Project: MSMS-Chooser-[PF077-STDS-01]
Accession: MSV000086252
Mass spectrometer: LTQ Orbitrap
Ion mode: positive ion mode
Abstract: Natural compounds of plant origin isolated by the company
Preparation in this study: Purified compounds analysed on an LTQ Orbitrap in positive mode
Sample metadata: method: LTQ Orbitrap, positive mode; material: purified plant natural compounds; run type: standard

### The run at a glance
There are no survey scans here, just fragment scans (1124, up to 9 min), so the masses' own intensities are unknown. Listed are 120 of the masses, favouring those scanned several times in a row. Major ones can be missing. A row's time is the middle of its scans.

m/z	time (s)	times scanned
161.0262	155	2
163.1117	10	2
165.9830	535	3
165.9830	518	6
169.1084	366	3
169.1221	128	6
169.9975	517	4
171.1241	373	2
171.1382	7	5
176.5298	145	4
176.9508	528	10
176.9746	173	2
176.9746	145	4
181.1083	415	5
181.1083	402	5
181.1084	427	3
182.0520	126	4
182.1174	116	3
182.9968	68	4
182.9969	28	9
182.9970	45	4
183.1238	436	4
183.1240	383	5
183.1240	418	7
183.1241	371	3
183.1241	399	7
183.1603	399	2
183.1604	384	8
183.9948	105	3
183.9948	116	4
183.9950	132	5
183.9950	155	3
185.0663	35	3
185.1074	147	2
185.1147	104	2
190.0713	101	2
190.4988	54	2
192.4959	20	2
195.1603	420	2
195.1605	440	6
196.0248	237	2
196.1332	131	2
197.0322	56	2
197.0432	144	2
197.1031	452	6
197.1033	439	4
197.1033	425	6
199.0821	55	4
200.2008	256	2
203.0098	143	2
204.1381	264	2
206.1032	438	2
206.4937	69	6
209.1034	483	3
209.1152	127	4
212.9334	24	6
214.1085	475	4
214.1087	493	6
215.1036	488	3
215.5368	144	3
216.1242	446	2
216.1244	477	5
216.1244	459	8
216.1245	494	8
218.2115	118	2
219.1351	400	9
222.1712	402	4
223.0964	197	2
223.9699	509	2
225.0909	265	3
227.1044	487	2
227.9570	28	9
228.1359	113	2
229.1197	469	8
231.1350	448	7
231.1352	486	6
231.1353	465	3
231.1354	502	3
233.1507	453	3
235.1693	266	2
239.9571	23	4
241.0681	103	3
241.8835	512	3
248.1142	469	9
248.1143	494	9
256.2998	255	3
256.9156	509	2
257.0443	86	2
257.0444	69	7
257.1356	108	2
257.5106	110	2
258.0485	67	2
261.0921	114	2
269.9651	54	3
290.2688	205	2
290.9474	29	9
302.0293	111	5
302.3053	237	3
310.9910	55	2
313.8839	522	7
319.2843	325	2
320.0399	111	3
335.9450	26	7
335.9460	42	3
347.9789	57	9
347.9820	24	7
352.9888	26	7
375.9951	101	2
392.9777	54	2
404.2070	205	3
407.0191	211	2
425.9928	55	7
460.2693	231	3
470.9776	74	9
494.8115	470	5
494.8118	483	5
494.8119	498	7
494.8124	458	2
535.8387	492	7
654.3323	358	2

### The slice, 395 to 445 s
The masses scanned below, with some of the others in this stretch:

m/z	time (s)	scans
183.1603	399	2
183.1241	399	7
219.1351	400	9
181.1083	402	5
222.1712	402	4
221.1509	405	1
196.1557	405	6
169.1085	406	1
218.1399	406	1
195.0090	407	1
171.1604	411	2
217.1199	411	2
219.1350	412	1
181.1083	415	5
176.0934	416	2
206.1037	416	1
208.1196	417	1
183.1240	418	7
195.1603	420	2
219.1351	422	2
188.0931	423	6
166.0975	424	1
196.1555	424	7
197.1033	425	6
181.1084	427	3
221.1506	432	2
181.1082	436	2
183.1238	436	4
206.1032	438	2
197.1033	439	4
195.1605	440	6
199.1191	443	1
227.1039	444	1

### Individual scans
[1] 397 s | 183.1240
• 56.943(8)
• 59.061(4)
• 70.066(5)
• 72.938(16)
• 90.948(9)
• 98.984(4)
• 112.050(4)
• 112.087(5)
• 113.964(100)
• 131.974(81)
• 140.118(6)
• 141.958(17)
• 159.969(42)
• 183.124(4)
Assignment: C8H15N4O+; most likely C8H14N4O as [M+H]+. No structure assigned. Much of the strong signal is not assigned to this ion.

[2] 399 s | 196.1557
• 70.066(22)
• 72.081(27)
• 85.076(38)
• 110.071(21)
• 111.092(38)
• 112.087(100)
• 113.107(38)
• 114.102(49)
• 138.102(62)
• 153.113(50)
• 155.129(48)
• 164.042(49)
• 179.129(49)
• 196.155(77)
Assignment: Composition C9H18N5+; not identified further.
Peak assignments: 70.066 = C4H8N+ | 72.081 = C4H10N+ | 85.076 = C4H9N2+ | 110.071 = C5H8N3+ loss of C4H10N2 | 111.092 = C6H11N2+ loss of C3H7N3 | 112.087 = C5H10N3+ loss of C4H8N2 | 113.107 = C6H13N2+ loss of C3H5N3 | 114.102 = C5H12N3+ loss of C4H6N2 | 138.102 = C7H12N3+ loss of C2H6N2 | 153.113 = C7H13N4+ loss of C2H5N | 155.129 = C7H15N4+ loss of C2H3N | 179.129 = C9H15N4+ loss of NH3 | 196.155 = C9H18N5+ (precursor)

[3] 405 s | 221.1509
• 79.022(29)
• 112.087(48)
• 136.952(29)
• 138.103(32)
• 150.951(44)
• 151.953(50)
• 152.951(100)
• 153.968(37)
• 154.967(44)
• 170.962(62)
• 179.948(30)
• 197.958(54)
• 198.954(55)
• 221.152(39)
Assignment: Tentative composition C10H17N6+. Much of the strong signal is not assigned to this ion.

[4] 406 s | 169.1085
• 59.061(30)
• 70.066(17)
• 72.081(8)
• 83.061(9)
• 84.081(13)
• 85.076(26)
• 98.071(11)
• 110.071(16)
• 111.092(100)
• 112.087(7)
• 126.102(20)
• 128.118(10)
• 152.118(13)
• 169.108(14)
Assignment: Composition C7H13N4O+; not identified further.
Peak assignments: 59.061 = C2H7N2+ | 70.066 = C4H8N+ loss of C3H5N3O | 72.081 = C4H10N+ loss of C3H3N3O | 83.061 = C4H7N2+ loss of C3H6N2O | 84.081 = C5H10N+ loss of C2H3N3O | 85.076 = C4H9N2+ loss of C3H4N2O | 98.071 = C4H8N3+ loss of C3H5NO | 110.071 = C5H8N3+ loss of C2H5NO | 111.092 = C6H11N2+ loss of CH2N2O | 112.087 = C5H10N3+ loss of C2H3NO | 126.102 = C6H12N3+ loss of HNCO | 169.108 = C7H13N4O+ (precursor)

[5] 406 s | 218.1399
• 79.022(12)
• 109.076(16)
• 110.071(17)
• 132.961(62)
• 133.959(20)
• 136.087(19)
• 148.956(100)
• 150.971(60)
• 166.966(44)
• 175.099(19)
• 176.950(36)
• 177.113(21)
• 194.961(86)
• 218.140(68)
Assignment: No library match. No confident formula. Small ions: 109.076 C6H9N2+.

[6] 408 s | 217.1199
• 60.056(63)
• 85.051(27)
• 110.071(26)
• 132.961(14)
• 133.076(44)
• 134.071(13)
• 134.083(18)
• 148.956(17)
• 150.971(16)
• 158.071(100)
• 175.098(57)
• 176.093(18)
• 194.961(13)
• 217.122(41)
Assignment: C10H13N6+; most likely C10H12N6 as [M+H]+. No structure assigned.
Peak assignments: 110.071 = C5H8N3+ | 133.076 = C8H9N2+ loss of C2H4N4 | 134.071 = C7H8N3+ loss of C3H5N3 | 158.071 = C9H8N3+ loss of CH5N3 | 175.098 = C9H11N4+ loss of CH2N2 | 176.093 = C8H10N5+ loss of C2H3N
Candidates for C10H12N6 [M+H]+, with the chance of each: 2-N-(4-methylphenyl)-1,3,5-triazine-2,4,6-triamine, Cc1ccc(Nc2nc(N)nc(N)n2)cc1 0.10 | 2-N-(3-methylphenyl)-1,3,5-triazine-2,4,6-triamine, Cc1cccc(Nc2nc(N)nc(N)n2)c1 0.04 | none of these 0.86

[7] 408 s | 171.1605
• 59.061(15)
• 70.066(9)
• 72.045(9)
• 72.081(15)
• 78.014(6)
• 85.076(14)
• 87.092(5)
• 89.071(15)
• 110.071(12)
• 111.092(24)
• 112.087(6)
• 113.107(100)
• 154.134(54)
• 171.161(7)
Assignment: C8H19N4+; most likely C8H18N4 as [M+H]+. No structure assigned.
Peak assignments: 59.061 = C2H7N2+ | 70.066 = C4H8N+ | 72.081 = C4H10N+ loss of C4H9N3 | 85.076 = C4H9N2+ loss of C4H10N2 | 87.092 = C4H11N2+ loss of C4H8N2 | 111.092 = C6H11N2+ loss of C2H8N2 | 112.087 = C5H10N3+ loss of C3H9N | 113.107 = C6H13N2+ loss of C2H6N2 | 154.134 = C8H16N3+ loss of NH3 | 171.161 = C8H19N4+ (precursor)

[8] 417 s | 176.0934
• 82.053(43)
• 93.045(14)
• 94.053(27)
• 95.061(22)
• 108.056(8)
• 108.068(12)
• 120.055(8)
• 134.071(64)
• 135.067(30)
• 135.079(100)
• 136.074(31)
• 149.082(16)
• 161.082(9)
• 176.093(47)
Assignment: Composition C8H10N5+; not identified further.
Peak assignments: 93.045 = C5H5N2+ loss of C3H5N3 | 95.061 = C5H7N2+ loss of C3H3N3 | 108.056 = C5H6N3+ loss of C3H4N2 | 120.055 = C6H6N3+ loss of C2H4N2 | 134.071 = C7H8N3+ loss of CH2N2 | 135.067 = C6H7N4+ loss of C2H3N | 149.082 = C7H9N4+ loss of HCN | 176.093 = C8H10N5+ (precursor)

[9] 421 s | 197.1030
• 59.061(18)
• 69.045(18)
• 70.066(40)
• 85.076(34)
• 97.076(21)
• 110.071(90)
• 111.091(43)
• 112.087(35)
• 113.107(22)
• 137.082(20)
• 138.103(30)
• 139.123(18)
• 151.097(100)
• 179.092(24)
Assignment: Composition C8H13N4O2+; not identified further.
Peak assignments: 59.061 = C2H7N2+ | 69.045 = C3H5N2+ | 70.066 = C4H8N+ | 85.076 = C4H9N2+ | 97.076 = C5H9N2+ | 110.071 = C5H8N3+ loss of C3H5NO2 | 111.091 = C6H11N2+ loss of C2H2N2O2 | 112.087 = C5H10N3+ loss of C3H3NO2 | 113.107 = C6H13N2+ loss of C2N2O2 | 137.082 = C6H9N4+ loss of C2H4O2 | 138.103 = C7H12N3+ loss of CHNO2 | 151.097 = C7H11N4+ loss of CH2O2 | 179.092 = C8H11N4O+ loss of H2O

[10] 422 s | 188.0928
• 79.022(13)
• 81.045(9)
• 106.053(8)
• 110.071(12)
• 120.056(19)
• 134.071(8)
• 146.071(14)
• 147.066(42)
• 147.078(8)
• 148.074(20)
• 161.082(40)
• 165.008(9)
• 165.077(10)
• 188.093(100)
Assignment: Composition C9H10N5+; not identified further.
Peak assignments: 81.045 = C4H5N2+ | 110.071 = C5H8N3+ loss of C4H2N2 | 120.056 = C6H6N3+ loss of C3H4N2 | 134.071 = C7H8N3+ loss of C2H2N2 | 146.071 = C8H8N3+ loss of CH2N2 | 147.066 = C7H7N4+ loss of C2H3N | 161.082 = C8H9N4+ loss of HCN | 188.093 = C9H10N5+ (precursor)

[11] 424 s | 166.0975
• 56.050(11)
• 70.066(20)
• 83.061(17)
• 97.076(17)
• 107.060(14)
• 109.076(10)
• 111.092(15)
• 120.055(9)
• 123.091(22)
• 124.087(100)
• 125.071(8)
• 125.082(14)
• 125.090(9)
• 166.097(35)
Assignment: C8H12N3O+; most likely C8H11N3O as [M+H]+. No structure assigned.
Peak assignments: 56.050 = C3H6N+ | 70.066 = C4H8N+ loss of C4H4N2O | 83.061 = C4H7N2+ loss of C4H5NO | 97.076 = C5H9N2+ loss of C3H3NO | 107.060 = C6H7N2+ loss of C2H5NO | 109.076 = C6H9N2+ loss of C2H3NO | 111.092 = C6H11N2+ loss of C2HNO | 120.055 = C6H6N3+ loss of C2H6O | 123.091 = C7H11N2+ loss of HNCO | 124.087 = C6H10N3+ loss of C2H2O | 125.071 = C6H9N2O+ loss of C2H3N | 166.097 = C8H12N3O+ (precursor)

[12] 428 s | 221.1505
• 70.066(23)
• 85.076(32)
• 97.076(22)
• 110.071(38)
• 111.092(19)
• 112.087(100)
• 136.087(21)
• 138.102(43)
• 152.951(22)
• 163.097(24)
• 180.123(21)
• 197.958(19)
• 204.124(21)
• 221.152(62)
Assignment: C10H17N6+; most likely C10H16N6 as [M+H]+. No structure assigned.
Peak assignments: 70.066 = C4H8N+ | 85.076 = C4H9N2+ | 97.076 = C5H9N2+ | 110.071 = C5H8N3+ | 111.092 = C6H11N2+ | 112.087 = C5H10N3+ | 136.087 = C7H10N3+ loss of C3H7N3 | 138.102 = C7H12N3+ loss of C3H5N3 | 163.097 = C8H11N4+ loss of C2H6N2 | 180.123 = C8H14N5+ loss of C2H3N | 204.124 = C10H14N5+ loss of NH3 | 221.152 = C10H17N6+ (precursor)

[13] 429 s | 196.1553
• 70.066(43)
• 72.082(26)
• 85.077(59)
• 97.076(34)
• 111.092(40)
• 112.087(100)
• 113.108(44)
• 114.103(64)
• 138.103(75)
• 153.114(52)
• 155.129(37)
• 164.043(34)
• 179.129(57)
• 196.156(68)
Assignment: Composition C9H18N5+; not identified further.
Peak assignments: 70.066 = C4H8N+ | 72.082 = C4H10N+ | 85.077 = C4H9N2+ | 97.076 = C5H9N2+ loss of C4H9N3 | 111.092 = C6H11N2+ loss of C3H7N3 | 112.087 = C5H10N3+ loss of C4H8N2 | 113.108 = C6H13N2+ loss of C3H5N3 | 114.103 = C5H12N3+ loss of C4H6N2 | 138.103 = C7H12N3+ loss of C2H6N2 | 153.114 = C7H13N4+ loss of C2H5N | 155.129 = C7H15N4+ loss of C2H3N | 179.129 = C9H15N4+ loss of NH3 | 196.156 = C9H18N5+ (precursor)

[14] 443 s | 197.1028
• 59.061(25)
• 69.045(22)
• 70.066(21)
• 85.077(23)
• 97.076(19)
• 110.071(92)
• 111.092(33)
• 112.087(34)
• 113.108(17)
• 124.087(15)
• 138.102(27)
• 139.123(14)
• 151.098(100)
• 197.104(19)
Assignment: Composition C8H13N4O2+; not identified further.
Peak assignments: 59.061 = C2H7N2+ | 69.045 = C3H5N2+ | 70.066 = C4H8N+ | 85.077 = C4H9N2+ | 97.076 = C5H9N2+ | 110.071 = C5H8N3+ loss of C3H5NO2 | 111.092 = C6H11N2+ loss of C2H2N2O2 | 112.087 = C5H10N3+ loss of C3H3NO2 | 113.108 = C6H13N2+ loss of C2N2O2 | 124.087 = C6H10N3+ loss of C2H3NO2 | 138.102 = C7H12N3+ loss of CHNO2 | 151.098 = C7H11N4+ loss of CH2O2 | 197.104 = C8H13N4O2+ (precursor)

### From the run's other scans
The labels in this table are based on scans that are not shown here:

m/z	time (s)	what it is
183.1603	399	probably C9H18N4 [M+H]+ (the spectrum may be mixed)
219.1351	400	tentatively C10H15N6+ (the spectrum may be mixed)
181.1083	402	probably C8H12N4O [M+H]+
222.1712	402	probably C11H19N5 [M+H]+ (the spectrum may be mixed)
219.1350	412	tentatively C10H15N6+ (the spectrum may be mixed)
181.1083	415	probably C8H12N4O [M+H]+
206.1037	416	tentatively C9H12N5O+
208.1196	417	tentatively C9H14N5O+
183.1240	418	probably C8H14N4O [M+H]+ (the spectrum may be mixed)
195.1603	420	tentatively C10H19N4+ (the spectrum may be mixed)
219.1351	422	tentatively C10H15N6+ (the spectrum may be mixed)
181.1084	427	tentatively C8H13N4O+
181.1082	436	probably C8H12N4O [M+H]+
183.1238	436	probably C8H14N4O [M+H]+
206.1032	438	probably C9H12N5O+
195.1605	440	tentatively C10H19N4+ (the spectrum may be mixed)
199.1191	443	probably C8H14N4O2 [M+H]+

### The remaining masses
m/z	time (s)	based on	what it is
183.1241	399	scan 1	probably C8H14N4O [M+H]+ (the spectrum may be mixed)
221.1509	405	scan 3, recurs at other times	tentatively C10H17N6+ (the spectrum may be mixed) (perhaps background, or a peak's tail)
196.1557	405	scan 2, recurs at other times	C9H18N5+ (perhaps background, or a peak's tail)
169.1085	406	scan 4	C7H13N4O+
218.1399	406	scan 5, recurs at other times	unassigned (perhaps background, or a peak's tail)
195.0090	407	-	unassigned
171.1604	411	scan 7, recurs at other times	probably C8H18N4 [M+H]+ (perhaps background, or a peak's tail)
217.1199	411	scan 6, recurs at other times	probably C10H12N6 [M+H]+ (perhaps background, or a peak's tail)
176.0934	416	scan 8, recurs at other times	C8H10N5+ (perhaps background, or a peak's tail)
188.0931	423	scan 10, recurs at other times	C9H10N5+ (perhaps background, or a peak's tail)
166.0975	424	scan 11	probably C8H11N3O [M+H]+
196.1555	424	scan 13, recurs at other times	C9H18N5+ (perhaps background, or a peak's tail)
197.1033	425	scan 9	C8H13N4O2+
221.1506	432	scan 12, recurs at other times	probably C10H16N6 [M+H]+ (perhaps background, or a peak's tail)
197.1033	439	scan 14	C8H13N4O2+
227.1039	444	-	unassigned